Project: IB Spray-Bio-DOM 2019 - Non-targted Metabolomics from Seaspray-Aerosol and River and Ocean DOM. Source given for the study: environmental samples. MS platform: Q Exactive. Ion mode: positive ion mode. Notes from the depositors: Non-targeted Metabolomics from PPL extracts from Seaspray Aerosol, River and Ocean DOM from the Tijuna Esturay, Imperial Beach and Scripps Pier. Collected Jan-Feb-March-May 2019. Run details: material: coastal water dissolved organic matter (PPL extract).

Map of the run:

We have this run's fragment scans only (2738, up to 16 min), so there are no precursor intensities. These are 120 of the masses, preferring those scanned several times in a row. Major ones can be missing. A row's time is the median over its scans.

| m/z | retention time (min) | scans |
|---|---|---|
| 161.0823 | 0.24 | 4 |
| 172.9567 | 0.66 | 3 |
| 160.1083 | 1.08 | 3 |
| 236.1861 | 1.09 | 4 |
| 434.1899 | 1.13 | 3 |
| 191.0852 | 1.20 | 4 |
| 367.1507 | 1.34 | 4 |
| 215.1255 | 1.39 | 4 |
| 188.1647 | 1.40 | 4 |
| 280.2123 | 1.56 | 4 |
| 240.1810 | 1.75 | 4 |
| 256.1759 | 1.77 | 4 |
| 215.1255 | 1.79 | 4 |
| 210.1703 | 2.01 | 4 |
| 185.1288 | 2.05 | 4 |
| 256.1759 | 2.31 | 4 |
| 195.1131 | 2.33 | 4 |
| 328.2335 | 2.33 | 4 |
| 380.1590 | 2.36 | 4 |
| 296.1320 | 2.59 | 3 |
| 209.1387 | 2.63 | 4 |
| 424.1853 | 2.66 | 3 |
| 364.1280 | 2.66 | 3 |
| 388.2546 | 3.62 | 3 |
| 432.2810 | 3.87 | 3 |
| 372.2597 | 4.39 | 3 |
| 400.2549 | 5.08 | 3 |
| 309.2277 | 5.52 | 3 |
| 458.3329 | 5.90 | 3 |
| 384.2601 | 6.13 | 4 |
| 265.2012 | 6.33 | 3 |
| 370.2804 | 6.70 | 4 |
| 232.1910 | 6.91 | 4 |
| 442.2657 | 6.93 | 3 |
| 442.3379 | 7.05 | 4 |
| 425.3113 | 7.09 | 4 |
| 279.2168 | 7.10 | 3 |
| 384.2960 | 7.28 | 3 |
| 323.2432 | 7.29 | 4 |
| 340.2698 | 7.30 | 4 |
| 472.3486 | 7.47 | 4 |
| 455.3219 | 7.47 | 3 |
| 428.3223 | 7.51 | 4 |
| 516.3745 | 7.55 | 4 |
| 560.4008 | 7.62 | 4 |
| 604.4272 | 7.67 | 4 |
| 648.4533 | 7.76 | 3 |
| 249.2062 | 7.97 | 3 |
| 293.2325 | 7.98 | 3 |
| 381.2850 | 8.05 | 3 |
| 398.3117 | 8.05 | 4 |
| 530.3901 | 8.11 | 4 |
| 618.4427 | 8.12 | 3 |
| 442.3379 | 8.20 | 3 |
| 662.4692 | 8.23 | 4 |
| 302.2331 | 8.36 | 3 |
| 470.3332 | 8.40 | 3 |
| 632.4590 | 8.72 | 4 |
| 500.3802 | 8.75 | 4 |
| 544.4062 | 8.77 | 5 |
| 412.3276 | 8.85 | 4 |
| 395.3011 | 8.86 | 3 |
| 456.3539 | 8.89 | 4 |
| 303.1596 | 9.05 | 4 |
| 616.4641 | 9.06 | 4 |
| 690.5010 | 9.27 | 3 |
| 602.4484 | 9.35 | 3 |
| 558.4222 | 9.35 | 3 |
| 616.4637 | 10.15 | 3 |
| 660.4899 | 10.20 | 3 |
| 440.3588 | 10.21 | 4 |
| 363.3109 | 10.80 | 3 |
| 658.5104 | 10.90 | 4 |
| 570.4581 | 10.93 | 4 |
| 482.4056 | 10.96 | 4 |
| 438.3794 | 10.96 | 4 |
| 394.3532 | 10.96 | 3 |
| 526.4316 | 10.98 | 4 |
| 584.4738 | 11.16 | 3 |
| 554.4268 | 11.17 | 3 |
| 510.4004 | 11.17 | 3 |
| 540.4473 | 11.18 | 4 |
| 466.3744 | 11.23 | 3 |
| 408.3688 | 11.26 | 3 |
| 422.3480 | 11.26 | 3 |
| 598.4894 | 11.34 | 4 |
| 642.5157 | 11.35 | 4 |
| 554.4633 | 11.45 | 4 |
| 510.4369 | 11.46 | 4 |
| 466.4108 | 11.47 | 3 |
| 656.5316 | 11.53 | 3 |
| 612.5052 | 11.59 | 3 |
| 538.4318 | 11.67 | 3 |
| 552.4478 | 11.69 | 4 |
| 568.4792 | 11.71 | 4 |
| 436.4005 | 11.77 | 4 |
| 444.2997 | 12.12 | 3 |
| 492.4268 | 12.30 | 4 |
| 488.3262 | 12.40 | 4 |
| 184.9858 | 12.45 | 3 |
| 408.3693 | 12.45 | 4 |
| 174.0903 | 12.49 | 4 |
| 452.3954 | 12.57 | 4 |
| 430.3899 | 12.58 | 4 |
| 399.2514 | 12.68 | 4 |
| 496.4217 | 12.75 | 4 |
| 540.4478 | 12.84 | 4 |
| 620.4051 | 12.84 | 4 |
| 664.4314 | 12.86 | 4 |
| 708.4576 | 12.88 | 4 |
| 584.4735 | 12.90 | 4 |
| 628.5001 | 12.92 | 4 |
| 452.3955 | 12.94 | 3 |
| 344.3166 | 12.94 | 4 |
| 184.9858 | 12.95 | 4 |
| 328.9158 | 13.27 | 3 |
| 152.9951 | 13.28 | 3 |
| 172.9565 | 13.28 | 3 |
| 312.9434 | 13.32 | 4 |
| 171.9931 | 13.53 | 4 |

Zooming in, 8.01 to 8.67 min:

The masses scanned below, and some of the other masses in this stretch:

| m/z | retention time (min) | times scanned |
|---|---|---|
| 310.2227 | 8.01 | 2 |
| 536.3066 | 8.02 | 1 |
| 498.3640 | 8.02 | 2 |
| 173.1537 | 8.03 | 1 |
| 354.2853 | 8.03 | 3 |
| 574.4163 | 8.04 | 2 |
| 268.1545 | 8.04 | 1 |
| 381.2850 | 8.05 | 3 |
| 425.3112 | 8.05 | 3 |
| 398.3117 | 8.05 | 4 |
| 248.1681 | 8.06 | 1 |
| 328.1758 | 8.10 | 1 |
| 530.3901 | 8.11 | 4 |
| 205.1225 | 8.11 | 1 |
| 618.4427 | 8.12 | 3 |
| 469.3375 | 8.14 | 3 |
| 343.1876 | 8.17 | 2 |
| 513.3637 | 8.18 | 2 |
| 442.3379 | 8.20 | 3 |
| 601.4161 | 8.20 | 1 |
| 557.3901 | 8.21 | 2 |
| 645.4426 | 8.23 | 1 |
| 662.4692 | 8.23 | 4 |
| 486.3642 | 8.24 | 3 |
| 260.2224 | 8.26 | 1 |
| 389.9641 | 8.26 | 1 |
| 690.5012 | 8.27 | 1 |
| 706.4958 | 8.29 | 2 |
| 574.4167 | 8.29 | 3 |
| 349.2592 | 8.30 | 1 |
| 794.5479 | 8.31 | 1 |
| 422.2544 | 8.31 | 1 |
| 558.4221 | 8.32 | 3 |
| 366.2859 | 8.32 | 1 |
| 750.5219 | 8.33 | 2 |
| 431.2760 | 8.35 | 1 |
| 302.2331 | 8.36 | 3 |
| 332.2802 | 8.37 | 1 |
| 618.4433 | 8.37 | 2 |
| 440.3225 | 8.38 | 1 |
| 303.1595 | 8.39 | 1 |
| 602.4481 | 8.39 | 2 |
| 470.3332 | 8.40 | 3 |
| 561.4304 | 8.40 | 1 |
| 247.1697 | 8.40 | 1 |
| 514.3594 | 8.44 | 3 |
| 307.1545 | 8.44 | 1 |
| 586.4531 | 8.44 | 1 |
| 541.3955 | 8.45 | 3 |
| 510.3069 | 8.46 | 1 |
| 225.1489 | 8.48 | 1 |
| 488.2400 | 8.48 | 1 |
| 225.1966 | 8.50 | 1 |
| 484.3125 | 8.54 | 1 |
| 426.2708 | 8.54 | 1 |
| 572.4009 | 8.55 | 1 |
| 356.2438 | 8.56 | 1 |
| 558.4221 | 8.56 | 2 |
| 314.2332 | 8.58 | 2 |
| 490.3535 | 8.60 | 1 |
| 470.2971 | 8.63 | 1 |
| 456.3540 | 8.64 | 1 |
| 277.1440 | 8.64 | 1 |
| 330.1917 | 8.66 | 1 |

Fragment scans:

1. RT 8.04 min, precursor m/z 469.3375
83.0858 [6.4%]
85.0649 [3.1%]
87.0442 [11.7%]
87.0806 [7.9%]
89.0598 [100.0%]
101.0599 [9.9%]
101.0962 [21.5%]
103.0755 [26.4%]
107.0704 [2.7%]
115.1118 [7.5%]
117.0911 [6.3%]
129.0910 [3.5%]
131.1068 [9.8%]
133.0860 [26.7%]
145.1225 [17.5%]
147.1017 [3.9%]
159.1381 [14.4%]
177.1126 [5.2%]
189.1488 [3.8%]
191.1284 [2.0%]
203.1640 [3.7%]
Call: The ion is C23H49O9+.
Fragment ions: 177.1126: C8H17O4+ | 159.1381: C9H19O2+ | 145.1225: C8H17O2+ | 131.1068: C7H15O2+ | 117.0911: C6H13O2+ | 115.1118: C7H15O+ | 103.0755: C5H11O2+ | 101.0962: C6H13O+ | 101.0599: C5H9O2+ | 89.0598: C4H9O2+ | 87.0806: C5H11O+ | 87.0442: C4H7O2+ | 83.0858: C6H11+

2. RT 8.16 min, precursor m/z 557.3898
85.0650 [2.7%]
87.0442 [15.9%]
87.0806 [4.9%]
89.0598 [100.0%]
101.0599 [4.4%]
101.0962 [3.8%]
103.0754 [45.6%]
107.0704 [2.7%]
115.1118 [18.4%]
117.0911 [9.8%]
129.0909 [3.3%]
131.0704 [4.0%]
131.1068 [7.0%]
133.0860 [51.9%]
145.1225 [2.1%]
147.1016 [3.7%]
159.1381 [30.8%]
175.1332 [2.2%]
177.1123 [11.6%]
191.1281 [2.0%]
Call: The ion is C27H57O11+. Likely class: Organooxygen compounds.
Fragment ions: 177.1123: C8H17O4+ | 159.1381: C9H19O2+ | 131.1068: C7H15O2+ | 131.0704: C6H11O3+ | 117.0911: C6H13O2+ | 115.1118: C7H15O+ | 103.0754: C5H11O2+ | 101.0599: C5H9O2+ | 89.0598: C4H9O2+ | 87.0806: C5H11O+ | 87.0442: C4H7O2+

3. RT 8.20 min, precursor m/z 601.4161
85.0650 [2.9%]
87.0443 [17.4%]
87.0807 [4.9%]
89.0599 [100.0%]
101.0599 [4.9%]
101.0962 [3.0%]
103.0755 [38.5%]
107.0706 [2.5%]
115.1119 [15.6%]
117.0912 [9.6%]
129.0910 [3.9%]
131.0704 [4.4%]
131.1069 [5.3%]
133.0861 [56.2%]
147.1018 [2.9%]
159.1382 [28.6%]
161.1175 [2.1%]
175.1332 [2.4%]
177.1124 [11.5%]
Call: The ion is C29H61O12+.
Fragment ions: 177.1124: C8H17O4+ | 159.1382: C9H19O2+ | 131.1069: C7H15O2+ | 131.0704: C6H11O3+ | 117.0912: C6H13O2+ | 115.1119: C7H15O+ | 103.0755: C5H11O2+ | 101.0599: C5H9O2+ | 89.0599: C4H9O2+ | 87.0807: C5H11O+ | 87.0443: C4H7O2+

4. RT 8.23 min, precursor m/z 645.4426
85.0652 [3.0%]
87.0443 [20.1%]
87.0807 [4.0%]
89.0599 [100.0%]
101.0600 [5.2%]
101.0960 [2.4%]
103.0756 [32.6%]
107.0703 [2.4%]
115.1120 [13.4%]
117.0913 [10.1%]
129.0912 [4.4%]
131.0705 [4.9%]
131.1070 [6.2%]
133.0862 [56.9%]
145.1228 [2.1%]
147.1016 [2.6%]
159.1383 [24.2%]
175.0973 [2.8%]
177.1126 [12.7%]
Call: The ion is C31H65O13+. Likely class: Organooxygen compounds.
Fragment ions: 177.1126: C8H17O4+ | 159.1383: C9H19O2+ | 131.1070: C7H15O2+ | 131.0705: C6H11O3+ | 129.0912: C7H13O2+ | 117.0913: C6H13O2+ | 115.1120: C7H15O+ | 103.0756: C5H11O2+ | 101.0600: C5H9O2+ | 89.0599: C4H9O2+ | 87.0807: C5H11O+ | 87.0443: C4H7O2+

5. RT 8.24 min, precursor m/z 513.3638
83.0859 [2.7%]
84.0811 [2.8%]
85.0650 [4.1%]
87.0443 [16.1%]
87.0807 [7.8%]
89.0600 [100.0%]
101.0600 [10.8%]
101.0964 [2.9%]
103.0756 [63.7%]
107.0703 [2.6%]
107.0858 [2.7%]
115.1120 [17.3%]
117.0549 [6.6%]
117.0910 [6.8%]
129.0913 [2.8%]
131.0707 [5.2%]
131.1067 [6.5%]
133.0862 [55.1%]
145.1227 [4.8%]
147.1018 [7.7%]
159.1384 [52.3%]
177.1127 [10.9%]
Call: The ion is C25H53O10+. Likely class: Organooxygen compounds.
Fragment ions: 177.1127: C8H17O4+ | 159.1384: C9H19O2+ | 147.1018: C7H15O3+ | 145.1227: C8H17O2+ | 131.1067: C7H15O2+ | 131.0707: C6H11O3+ | 117.0910: C6H13O2+ | 117.0549: C5H9O3+ | 115.1120: C7H15O+ | 103.0756: C5H11O2+ | 101.0600: C5H9O2+ | 89.0600: C4H9O2+ | 87.0807: C5H11O+ | 87.0443: C4H7O2+ | 85.0650: C5H9O+

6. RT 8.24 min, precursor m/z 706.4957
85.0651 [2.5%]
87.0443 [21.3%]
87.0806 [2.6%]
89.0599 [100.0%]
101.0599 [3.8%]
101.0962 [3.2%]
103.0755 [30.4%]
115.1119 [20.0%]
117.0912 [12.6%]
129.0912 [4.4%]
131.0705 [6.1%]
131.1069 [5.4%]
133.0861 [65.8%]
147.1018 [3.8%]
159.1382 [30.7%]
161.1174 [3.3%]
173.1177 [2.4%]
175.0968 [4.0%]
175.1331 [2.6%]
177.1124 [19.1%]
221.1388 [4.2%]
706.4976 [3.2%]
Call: Ion formula probably C33H72NO14+.
Fragment ions: 706.4976: precursor | 221.1388: C10H21O5+ | 177.1124: C8H17O4+ | 175.0968: C8H15O4+ | 159.1382: C9H19O2+ | 131.1069: C7H15O2+ | 131.0705: C6H11O3+ | 129.0912: C7H13O2+ | 117.0912: C6H13O2+ | 115.1119: C7H15O+ | 103.0755: C5H11O2+ | 89.0599: C4H9O2+ | 87.0443: C4H7O2+

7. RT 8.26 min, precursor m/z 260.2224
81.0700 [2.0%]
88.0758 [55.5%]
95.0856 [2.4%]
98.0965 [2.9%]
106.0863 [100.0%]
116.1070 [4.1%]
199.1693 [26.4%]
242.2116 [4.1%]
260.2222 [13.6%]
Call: Likely N,N-bis(2-hydroxyethyl)decanamide, CCCCCCCCCC(=O)N(CCO)CCO (C14H29NO3, [M+H]+).
Fragment ions: 260.2222: precursor | 242.2116: C14H28NO2+ (H2O lost) | 199.1693: C12H23O2+ (C2H7NO lost) | 116.1070: C6H14NO+ | 106.0863: C4H12NO2+ (*N(CCO)CCO) | 88.0758: C4H10NO+
Possible structures for C14H29NO3 [M+H]+ (probability): N,N-bis(2-hydroxyethyl)decanamide, CCCCCCCCCC(=O)N(CCO)CCO 77% | not listed 23%

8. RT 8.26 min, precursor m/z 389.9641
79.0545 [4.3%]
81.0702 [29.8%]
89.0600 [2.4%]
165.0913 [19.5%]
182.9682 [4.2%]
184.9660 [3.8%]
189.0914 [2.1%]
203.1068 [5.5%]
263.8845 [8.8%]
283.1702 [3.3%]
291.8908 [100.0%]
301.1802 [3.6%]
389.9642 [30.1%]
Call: By mass alone: 165.0913 C10H13O2+, 81.0702 C6H9+. Tentative formulas, best first: C16H10BrClN3O2+ 0.37; C13H13BrNO6S+ 0.19.

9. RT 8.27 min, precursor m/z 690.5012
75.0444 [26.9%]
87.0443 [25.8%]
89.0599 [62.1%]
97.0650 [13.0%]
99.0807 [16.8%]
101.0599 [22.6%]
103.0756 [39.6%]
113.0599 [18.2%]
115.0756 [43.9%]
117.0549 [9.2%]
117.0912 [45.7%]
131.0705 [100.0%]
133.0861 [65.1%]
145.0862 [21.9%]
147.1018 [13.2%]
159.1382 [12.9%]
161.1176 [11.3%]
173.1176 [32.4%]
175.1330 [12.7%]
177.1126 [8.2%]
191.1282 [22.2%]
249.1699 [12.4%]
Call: Ion C33H72NO13+, likely [M+NH4]+ of C33H68O13; structure open.
Fragment ions: 249.1699: C12H25O5+ | 191.1282: C9H19O4+ | 177.1126: C8H17O4+ | 175.1330: C9H19O3+ | 173.1176: C9H17O3+ | 161.1176: C8H17O3+ | 159.1382: C9H19O2+ | 147.1018: C7H15O3+ | 145.0862: C7H13O3+ | 131.0705: C6H11O3+ | 117.0912: C6H13O2+ | 117.0549: C5H9O3+ | 115.0756: C6H11O2+ | 113.0599: C6H9O2+ | 103.0756: C5H11O2+ | 101.0599: C5H9O2+ | 99.0807: C6H11O+ | 97.0650: C6H9O+ | 89.0599: C4H9O2+ | 87.0443: C4H7O2+ | 75.0444: C3H7O2+

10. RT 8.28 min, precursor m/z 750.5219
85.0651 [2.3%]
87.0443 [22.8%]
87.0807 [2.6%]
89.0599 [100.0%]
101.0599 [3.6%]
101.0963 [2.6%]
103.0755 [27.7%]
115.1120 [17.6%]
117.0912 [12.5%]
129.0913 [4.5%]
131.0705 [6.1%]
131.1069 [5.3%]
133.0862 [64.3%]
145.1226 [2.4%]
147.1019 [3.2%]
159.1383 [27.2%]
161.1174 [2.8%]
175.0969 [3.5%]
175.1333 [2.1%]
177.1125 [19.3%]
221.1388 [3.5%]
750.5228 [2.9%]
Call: By mass alone: 159.1383 C9H19O2+, 131.1069 C7H15O2+, 131.0705 C6H11O3+, 117.0912 C6H13O2+, 115.1120 C7H15O+, 103.0755 C5H11O2+, 89.0599 C4H9O2+, 87.0443 C4H7O2+. Often a marker: 89.0599 (polyethylene glycol unit); isomers are possible.

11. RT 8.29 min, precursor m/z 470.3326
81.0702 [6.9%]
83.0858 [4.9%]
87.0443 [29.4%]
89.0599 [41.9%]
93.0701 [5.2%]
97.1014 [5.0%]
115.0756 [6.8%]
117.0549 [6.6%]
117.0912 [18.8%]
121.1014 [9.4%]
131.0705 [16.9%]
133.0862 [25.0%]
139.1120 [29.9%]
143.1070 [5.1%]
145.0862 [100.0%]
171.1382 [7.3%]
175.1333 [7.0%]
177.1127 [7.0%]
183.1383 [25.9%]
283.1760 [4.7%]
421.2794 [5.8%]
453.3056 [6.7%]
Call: Ion C22H48NO9+, likely [M+NH4]+ of C22H44O9; structure open. This scan alone may not settle the call.
Fragment ions: 453.3056: C22H45O9+ (NH3 lost) | 421.2794: C21H41O8+ | 283.1760: C12H27O7+ | 183.1383: C11H19O2+ | 177.1127: C8H17O4+ | 175.1333: C9H19O3+ | 171.1382: C10H19O2+ | 145.0862: C7H13O3+ | 143.1070: C8H15O2+ | 139.1120: C9H15O+ | 131.0705: C6H11O3+ | 121.1014: C9H13+ | 117.0912: C6H13O2+ | 117.0549: C5H9O3+ | 115.0756: C6H11O2+ | 97.1014: C7H13+ | 93.0701: C7H9+ | 89.0599: C4H9O2+ | 87.0443: C4H7O2+ | 83.0858: C6H11+ | 81.0702: C6H9+

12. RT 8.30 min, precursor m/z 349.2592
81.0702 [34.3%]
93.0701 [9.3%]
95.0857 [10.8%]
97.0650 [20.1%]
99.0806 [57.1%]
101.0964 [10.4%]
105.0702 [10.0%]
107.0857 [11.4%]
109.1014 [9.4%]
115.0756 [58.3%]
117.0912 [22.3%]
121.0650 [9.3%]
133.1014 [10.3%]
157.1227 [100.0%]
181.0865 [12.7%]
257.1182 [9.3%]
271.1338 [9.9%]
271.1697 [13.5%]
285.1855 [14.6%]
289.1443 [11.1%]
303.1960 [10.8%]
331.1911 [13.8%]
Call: Tentative formulas, best first: C18H37O6+ 0.52. Top candidate: [M+H]+ of C18H36O6. If C18H37O6+: peaks explained: 181.0865 C10H13O3+, 157.1227 C9H17O2+, 121.0650 C8H9O+, 117.0912 C6H13O2+, 115.0756 C6H11O2+, 109.1014 C8H13+, 107.0857 C8H11+, 105.0702 C8H9+, 101.0964 C6H13O+, 99.0806 C6H11O+, 97.0650 C6H9O+, 95.0857 C7H11+, 93.0701 C7H9+, 81.0702 C6H9+.

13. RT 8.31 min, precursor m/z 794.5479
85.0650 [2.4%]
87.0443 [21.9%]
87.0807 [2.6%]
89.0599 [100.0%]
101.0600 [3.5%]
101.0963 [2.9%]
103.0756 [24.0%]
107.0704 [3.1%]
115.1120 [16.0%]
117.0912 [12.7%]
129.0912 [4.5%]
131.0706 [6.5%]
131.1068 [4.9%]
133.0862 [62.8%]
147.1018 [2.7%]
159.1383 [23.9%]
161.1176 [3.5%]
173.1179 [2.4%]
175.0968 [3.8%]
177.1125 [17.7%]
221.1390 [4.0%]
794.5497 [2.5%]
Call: By mass alone: 159.1383 C9H19O2+, 131.0706 C6H11O3+, 117.0912 C6H13O2+, 115.1120 C7H15O+, 103.0756 C5H11O2+, 89.0599 C4H9O2+, 87.0443 C4H7O2+. Often a marker: 89.0599 (polyethylene glycol unit); isomers are possible.

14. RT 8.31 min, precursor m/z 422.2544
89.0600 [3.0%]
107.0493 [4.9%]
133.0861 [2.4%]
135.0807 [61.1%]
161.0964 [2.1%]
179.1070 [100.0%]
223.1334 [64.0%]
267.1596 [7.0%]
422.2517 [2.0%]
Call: The ion is C23H36NO6+. Likely class: Benzene and substituted derivatives.
Fragment ions: 422.2517: precursor | 267.1596: C15H23O4+ | 223.1334: C13H19O3+ | 179.1070: C11H15O2+ | 135.0807: C9H11O+ | 107.0493: C7H7O+

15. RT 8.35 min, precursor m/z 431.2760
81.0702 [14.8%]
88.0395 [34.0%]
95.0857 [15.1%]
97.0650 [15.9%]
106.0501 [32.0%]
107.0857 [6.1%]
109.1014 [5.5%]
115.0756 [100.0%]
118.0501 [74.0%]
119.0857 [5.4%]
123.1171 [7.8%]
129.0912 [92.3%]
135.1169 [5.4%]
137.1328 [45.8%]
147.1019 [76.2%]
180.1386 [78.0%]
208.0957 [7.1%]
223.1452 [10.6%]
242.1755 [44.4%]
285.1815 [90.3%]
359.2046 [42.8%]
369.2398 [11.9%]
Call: Ion C21H39N2O7+, likely [M+H]+ of C21H38N2O7; structure open.
Fragment ions: 369.2398: C19H33N2O5+ (C2H6O2 lost) | 285.1815: C14H25N2O4+ | 242.1755: C13H24NO3+ | 223.1452: C12H19N2O2+ | 180.1386: C11H18NO+ | 147.1019: C7H15O3+ | 137.1328: C10H17+ | 135.1169: C10H15+ | 129.0912: C7H13O2+ | 123.1171: C9H15+ | 119.0857: C9H11+ | 118.0501: C4H8NO3+ | 115.0756: C6H11O2+ | 109.1014: C8H13+ | 107.0857: C8H11+ | 106.0501: C3H8NO3+ | 97.0650: C6H9O+ | 95.0857: C7H11+ | 88.0395: C3H6NO2+ | 81.0702: C6H9+

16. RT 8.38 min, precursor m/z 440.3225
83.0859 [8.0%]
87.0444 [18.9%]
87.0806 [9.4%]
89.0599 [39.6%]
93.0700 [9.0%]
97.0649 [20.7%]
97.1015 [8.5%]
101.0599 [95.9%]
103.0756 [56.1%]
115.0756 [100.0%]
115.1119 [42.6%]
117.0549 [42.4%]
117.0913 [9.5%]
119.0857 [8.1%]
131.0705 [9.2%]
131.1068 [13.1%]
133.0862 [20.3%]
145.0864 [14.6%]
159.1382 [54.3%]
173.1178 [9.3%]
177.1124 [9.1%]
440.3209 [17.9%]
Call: Tentative formulas, best first: C21H46NO8+ 0.66. Top candidate: [M+NH4]+ of C21H42O8. If C21H46NO8+: assigned ions: 177.1124 C8H17O4+, 173.1178 C9H17O3+, 159.1382 C9H19O2+, 145.0864 C7H13O3+, 131.1068 C7H15O2+, 131.0705 C6H11O3+, 119.0857 C9H11+, 117.0913 C6H13O2+, 117.0549 C5H9O3+, 115.1119 C7H15O+, 115.0756 C6H11O2+, 103.0756 C5H11O2+, 101.0599 C5H9O2+, 97.1015 C7H13+, 97.0649 C6H9O+, 93.0700 C7H9+, 89.0599 C4H9O2+, 87.0806 C5H11O+, 87.0444 C4H7O2+, 83.0859 C6H11+.

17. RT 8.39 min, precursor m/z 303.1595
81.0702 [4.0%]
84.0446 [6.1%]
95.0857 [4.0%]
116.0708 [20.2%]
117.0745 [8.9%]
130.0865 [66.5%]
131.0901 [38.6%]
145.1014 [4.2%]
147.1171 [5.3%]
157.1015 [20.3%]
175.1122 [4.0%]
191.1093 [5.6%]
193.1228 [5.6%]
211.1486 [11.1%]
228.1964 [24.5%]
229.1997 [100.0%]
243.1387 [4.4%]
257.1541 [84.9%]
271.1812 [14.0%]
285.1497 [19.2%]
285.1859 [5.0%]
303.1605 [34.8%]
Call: Ion C18H23O4+, likely [M+H]+ of C18H22O4; structure open.

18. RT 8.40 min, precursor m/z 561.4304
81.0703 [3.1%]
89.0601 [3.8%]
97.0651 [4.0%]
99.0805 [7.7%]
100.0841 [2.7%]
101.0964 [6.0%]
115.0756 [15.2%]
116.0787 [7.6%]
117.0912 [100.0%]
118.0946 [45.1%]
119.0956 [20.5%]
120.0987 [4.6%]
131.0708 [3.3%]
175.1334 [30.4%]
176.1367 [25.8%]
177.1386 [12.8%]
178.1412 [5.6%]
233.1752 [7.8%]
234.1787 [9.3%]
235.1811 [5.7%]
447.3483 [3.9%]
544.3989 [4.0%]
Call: By mass alone: 117.0912 C6H13O2+, 115.0756 C6H11O2+, 101.0964 C6H13O+, 99.0805 C6H11O+.

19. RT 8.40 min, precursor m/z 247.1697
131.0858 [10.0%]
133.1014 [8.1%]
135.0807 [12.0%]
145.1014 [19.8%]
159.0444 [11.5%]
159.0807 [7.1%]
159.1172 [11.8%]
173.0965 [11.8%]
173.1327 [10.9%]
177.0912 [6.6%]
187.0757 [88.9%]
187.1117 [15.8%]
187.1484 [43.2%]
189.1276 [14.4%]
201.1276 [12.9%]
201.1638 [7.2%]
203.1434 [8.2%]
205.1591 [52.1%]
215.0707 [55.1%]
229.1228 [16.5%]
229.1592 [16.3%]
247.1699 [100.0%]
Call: The ion is C16H23O2+.
Fragment ions: 247.1699: precursor | 229.1592: C16H21O+ (H2O lost) | 205.1591: C14H21O+ (C2H2O lost) | 203.1434: C14H19O+ (C2H4O lost) | 201.1638: C15H21+ (CH2O2 lost) | 201.1276: C14H17O+ (C2H6O lost) | 189.1276: C13H17O+ (C3H6O lost) | 187.1484: C14H19+ (C2H4O2 lost) | 187.1117: C13H15O+ (C3H8O lost) | 177.0912: C11H13O2+ (C5H10 lost) | 173.1327: C13H17+ (C3H6O2 lost) | 173.0965: C12H13O+ (C4H10O lost) | 159.1172: C12H15+ (C4H8O2 lost) | 159.0807: C11H11O+ (C5H12O lost) | 145.1014: C11H13+ | 135.0807: C9H11O+ | 131.0858: C10H11+

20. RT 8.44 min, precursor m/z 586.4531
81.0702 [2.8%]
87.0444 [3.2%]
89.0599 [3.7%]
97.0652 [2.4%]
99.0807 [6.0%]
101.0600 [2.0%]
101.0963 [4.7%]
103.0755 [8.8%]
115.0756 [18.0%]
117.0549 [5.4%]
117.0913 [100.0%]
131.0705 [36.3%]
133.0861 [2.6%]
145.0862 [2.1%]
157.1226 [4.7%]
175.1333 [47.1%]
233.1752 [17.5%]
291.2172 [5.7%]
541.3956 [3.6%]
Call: Ion C29H64NO10+, likely [M+NH4]+ of C29H60O10; structure open. Likely class: Organooxygen compounds.
Fragment ions: 291.2172: C15H31O5+ | 233.1752: C12H25O4+ | 175.1333: C9H19O3+ | 157.1226: C9H17O2+ | 131.0705: C6H11O3+ | 117.0913: C6H13O2+ | 117.0549: C5H9O3+ | 115.0756: C6H11O2+ | 103.0755: C5H11O2+ | 101.0963: C6H13O+ | 99.0807: C6H11O+
Possible structures for C29H60O10 [M+NH4]+ (probability): CCOCC(C)OCC(C)OCC(C)OCC(C)OCC(C)OCC(C)OCC(C)OCC(C)OCC(C)O 35% | CCOC(C)COC(C)COC(C)COC(C)COC(C)COC(C)COC(C)COC(C)COC(C)CO 27% | not listed 38%

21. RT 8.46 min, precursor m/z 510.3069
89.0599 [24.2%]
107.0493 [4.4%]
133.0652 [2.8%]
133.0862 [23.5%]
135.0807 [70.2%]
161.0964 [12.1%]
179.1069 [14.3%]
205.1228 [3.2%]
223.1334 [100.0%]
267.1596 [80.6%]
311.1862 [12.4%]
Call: The ion is C27H44NO8+.
Fragment ions: 311.1862: C17H27O5+ | 267.1596: C15H23O4+ | 223.1334: C13H19O3+ | 179.1069: C11H15O2+ | 161.0964: C11H13O+ | 135.0807: C9H11O+ | 107.0493: C7H7O+

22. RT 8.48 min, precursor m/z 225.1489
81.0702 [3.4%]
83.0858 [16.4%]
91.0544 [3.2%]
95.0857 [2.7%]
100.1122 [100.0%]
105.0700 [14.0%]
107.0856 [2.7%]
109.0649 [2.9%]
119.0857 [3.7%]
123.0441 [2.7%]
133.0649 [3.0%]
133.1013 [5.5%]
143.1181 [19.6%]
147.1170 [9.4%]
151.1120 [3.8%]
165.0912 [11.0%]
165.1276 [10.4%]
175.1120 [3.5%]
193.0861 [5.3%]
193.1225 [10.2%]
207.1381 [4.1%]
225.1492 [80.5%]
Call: Ion C13H21O3+, likely [M+H]+ of C13H20O3; structure open.

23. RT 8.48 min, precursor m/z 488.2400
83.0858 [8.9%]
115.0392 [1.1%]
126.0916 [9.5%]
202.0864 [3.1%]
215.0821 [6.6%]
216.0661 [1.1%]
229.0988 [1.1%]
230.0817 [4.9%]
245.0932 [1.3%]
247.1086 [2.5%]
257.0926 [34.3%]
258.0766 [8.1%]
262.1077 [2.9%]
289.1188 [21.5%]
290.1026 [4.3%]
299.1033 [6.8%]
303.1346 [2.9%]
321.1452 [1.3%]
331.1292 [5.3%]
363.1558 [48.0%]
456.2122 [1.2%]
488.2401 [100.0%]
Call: Tentative formulas, best first: C25H34N3O7+ 0.50. Top candidate: [M+H]+ of C25H33N3O7. If C25H34N3O7+: assigned product ions: 363.1558 C18H23N2O6+, 331.1292 C17H19N2O5+, 303.1346 C16H19N2O4+, 299.1033 C16H15N2O4+, 290.1026 C15H16NO5+, 289.1188 C15H17N2O4+, 262.1077 C14H16NO4+, 258.0766 C14H12NO4+, 257.0926 C14H13N2O3+, 247.1086 C13H15N2O3+, 230.0817 C13H12NO3+, 215.0821 C12H11N2O2+, 202.0864 C12H12NO2+, 126.0916 C7H12NO+, 83.0858 C6H11+.

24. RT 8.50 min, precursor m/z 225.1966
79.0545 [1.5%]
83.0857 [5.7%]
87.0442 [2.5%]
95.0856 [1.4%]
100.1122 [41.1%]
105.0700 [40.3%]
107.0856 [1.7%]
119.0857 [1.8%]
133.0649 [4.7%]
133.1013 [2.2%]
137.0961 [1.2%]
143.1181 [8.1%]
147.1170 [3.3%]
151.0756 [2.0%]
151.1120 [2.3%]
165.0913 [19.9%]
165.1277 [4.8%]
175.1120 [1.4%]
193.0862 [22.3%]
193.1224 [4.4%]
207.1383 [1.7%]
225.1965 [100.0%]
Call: [M+H]+ of C13H24N2O; best candidate, uncertain: Dicyclohexylurea, O=C(NC1CCCCC1)NC1CCCCC1. This scan alone may not settle the call.
Fragment ions: 225.1965: precursor | 165.1277: C11H17O+ (C2H8N2 lost) | 151.1120: C10H15O+ (C3H10N2 lost) | 147.1170: C11H15+ | 143.1181: C7H15N2O+ (C6H10 lost) | 119.0857: C9H11+ | 107.0856: C8H11+ | 105.0700: C8H9+ | 100.1122: C6H14N+ | 83.0857: C6H11+
Possible structures for C13H24N2O [M+H]+ (probability): Dicyclohexylurea, O=C(NC1CCCCC1)NC1CCCCC1 66% | not listed 34%

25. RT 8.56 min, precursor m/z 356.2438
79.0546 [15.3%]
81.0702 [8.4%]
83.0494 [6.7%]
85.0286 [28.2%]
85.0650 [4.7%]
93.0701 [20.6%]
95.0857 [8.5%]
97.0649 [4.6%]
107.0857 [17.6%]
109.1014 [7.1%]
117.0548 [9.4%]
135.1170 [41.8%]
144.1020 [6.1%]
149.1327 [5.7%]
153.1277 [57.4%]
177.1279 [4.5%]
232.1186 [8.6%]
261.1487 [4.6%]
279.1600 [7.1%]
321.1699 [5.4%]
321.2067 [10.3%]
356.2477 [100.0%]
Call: acylcarnitine; CAR 12:2;O; C19H33NO5; [M+H]+.
Fragment ions: 356.2477: precursor | 321.2067: C19H29O4+ (H2O + NH3 lost) | 279.1600: C16H23O4+ | 261.1487: C16H21O3+ | 232.1186: C10H18NO5+ | 177.1279: C12H17O+ | 153.1277: C10H17O+ | 149.1327: C11H17+ | 144.1020: C7H14NO2+ | 135.1170: C10H15+ | 117.0548: C5H9O3+ | 109.1014: C8H13+ | 107.0857: C8H11+ | 97.0649: C6H9O+ | 95.0857: C7H11+ | 93.0701: C7H9+ | 85.0650: C5H9O+ | 85.0286: C4H5O2+ | 83.0494: C5H7O+ | 81.0702: C6H9+ | 79.0546: C6H7+

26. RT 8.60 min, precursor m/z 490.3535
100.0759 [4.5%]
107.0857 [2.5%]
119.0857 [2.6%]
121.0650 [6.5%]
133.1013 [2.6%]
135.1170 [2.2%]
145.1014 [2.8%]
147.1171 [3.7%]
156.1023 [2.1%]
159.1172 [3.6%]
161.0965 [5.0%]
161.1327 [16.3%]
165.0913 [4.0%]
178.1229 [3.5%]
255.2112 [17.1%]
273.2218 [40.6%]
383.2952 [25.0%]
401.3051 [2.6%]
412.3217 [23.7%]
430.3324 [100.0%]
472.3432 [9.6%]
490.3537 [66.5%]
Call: The ion is C29H48NO5+. Likely class: Steroids and steroid derivatives.
Fragment ions: 490.3537: precursor | 472.3432: C29H46NO4+ (H2O lost) | 430.3324: C27H44NO3+ (C2H4O2 lost) | 412.3217: C27H42NO2+ (C2H6O3 lost) | 383.2952: C26H39O2+ | 273.2218: C19H29O+ | 255.2112: C19H27+ | 161.1327: C12H17+ | 161.0965: C11H13O+ | 121.0650: C8H9O+ | 100.0759: C5H10NO+

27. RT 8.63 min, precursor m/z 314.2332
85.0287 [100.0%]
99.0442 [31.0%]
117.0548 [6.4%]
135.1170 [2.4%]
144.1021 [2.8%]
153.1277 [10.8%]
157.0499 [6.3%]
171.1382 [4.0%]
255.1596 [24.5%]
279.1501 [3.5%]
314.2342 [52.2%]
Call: Lipid: CAR 10:1 (C17H31NO4, [M+H]+).
Fragment ions: 314.2342: precursor | 255.1596: C14H23O4+ (C3H9N lost) | 157.0499: C7H9O4+ | 153.1277: C10H17O+ | 117.0548: C5H9O3+ | 99.0442: C5H7O2+ | 85.0287: C4H5O2+

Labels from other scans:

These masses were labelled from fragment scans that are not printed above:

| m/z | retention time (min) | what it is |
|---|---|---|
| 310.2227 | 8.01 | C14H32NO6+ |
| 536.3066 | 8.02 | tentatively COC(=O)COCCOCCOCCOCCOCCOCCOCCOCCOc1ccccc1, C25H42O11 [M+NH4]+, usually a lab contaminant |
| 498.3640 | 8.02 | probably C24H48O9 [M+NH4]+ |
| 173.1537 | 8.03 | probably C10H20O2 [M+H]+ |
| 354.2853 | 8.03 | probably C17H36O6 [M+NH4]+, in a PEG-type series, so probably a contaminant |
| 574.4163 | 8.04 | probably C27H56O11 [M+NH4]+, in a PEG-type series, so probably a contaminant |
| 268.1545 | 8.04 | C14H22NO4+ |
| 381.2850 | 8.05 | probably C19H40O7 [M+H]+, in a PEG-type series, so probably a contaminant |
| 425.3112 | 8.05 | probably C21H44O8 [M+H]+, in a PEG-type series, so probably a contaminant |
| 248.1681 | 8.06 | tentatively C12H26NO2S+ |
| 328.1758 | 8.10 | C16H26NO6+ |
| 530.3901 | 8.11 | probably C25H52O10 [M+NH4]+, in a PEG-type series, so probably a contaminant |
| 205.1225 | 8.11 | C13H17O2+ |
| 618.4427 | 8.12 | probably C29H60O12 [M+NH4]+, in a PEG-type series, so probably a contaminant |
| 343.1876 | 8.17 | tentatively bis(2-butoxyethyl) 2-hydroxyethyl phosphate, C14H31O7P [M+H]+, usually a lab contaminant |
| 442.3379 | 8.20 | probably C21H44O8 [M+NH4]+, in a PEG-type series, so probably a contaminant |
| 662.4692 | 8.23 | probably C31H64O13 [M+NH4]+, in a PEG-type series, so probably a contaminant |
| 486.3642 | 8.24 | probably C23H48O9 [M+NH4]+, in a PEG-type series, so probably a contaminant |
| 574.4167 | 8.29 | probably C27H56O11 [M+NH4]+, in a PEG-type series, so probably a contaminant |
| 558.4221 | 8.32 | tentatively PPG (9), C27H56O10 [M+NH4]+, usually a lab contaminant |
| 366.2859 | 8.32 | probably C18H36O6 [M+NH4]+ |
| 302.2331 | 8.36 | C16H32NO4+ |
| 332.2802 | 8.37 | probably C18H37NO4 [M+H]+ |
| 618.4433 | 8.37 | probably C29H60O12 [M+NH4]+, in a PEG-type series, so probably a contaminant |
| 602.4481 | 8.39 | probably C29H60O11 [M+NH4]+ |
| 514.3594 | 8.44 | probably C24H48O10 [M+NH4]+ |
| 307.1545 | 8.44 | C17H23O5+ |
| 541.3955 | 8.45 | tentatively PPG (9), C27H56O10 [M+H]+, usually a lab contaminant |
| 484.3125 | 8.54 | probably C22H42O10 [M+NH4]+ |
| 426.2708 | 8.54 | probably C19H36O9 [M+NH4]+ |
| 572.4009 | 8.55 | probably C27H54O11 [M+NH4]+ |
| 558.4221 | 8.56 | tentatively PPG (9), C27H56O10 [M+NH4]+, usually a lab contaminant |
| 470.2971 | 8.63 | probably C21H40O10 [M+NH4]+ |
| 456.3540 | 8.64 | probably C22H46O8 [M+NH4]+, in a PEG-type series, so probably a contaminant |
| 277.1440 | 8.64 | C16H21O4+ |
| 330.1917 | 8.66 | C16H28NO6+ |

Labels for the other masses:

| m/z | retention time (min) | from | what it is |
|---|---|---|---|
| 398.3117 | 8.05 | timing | probably [M+NH4]+ of the molecule that gives 381.2850 (C19H40O7), in a PEG-type series, so probably a contaminant |
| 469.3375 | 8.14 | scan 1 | C23H49O9+, in a PEG-type series, so probably a contaminant |
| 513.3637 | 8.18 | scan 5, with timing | probably [M+H]+ of the molecule that gives 530.3901 (C25H52O10), in a PEG-type series, so probably a contaminant |
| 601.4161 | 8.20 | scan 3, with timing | probably [M+H]+ of the molecule that gives 618.4427 (C29H60O12), in a PEG-type series, so probably a contaminant |
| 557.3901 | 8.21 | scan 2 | C27H57O11+, in a PEG-type series, so probably a contaminant |
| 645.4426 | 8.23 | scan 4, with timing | probably [M+H]+ of the molecule that gives 662.4692 (C31H64O13), in a PEG-type series, so probably a contaminant |
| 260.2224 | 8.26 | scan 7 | likely N,N-bis(2-hydroxyethyl)decanamide, C14H29NO3 [M+H]+, usually a lab contaminant |
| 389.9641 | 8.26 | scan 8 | unlabelled |
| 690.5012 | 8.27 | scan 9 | probably C33H68O13 [M+NH4]+ |
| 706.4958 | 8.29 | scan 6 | tentatively C33H72NO14+, in a PEG-type series, so probably a contaminant |
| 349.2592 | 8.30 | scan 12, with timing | probably [M+H]+ of the molecule that gives 366.2859 (C18H36O6) |
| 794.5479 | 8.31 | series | probably a PEG-type polymer or detergent, one of a series 44.026 Da apart in neutral mass |
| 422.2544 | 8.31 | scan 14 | C23H36NO6+ |
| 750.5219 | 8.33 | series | probably a PEG-type polymer or detergent, one of a series 44.026 Da apart in neutral mass |
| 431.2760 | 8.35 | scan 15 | probably C21H38N2O7 [M+H]+ |
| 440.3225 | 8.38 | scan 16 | unlabelled |
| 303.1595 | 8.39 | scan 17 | probably C18H22O4 [M+H]+ |
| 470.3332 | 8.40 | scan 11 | probably C22H44O9 [M+NH4]+ |
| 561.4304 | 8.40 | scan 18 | unlabelled |
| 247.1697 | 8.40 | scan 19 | C16H23O2+ |
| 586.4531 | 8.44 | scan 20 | probably C29H60O10 [M+NH4]+ |
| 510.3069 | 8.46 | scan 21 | C27H44NO8+ |
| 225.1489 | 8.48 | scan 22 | probably C13H20O3 [M+H]+ |
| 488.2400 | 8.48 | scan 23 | unlabelled |
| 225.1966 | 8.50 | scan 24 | tentatively Dicyclohexylurea, C13H24N2O [M+H]+, usually a lab contaminant |
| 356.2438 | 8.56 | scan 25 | CAR 12:2;O, C19H33NO5 [M+H]+ |
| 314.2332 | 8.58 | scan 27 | CAR 10:1, C17H31NO4 [M+H]+ |
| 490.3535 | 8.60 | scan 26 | C29H48NO5+ |

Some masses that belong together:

- At 8.05 min, 2 masses probably come from one molecule, C19H40O7, in a PEG-type series, so probably a contaminant: 381.2850 [M+H]+ and 398.3117 [M+NH4]+.
- At 8.11 min, 2 masses probably come from one molecule, C25H52O10, in a PEG-type series, so probably a contaminant: 530.3901 [M+NH4]+ and 513.3637 [M+H]+.
- At 8.12 min, 2 masses probably come from one molecule, C29H60O12, in a PEG-type series, so probably a contaminant: 618.4427 [M+NH4]+ and 601.4161 [M+H]+.
- At 8.23 min, 2 masses probably come from one molecule, C31H64O13, in a PEG-type series, so probably a contaminant: 662.4692 [M+NH4]+ and 645.4426 [M+H]+.
- At 8.32 min, 2 masses probably come from one molecule, C18H36O6: 366.2859 [M+NH4]+ and 349.2592 [M+H]+.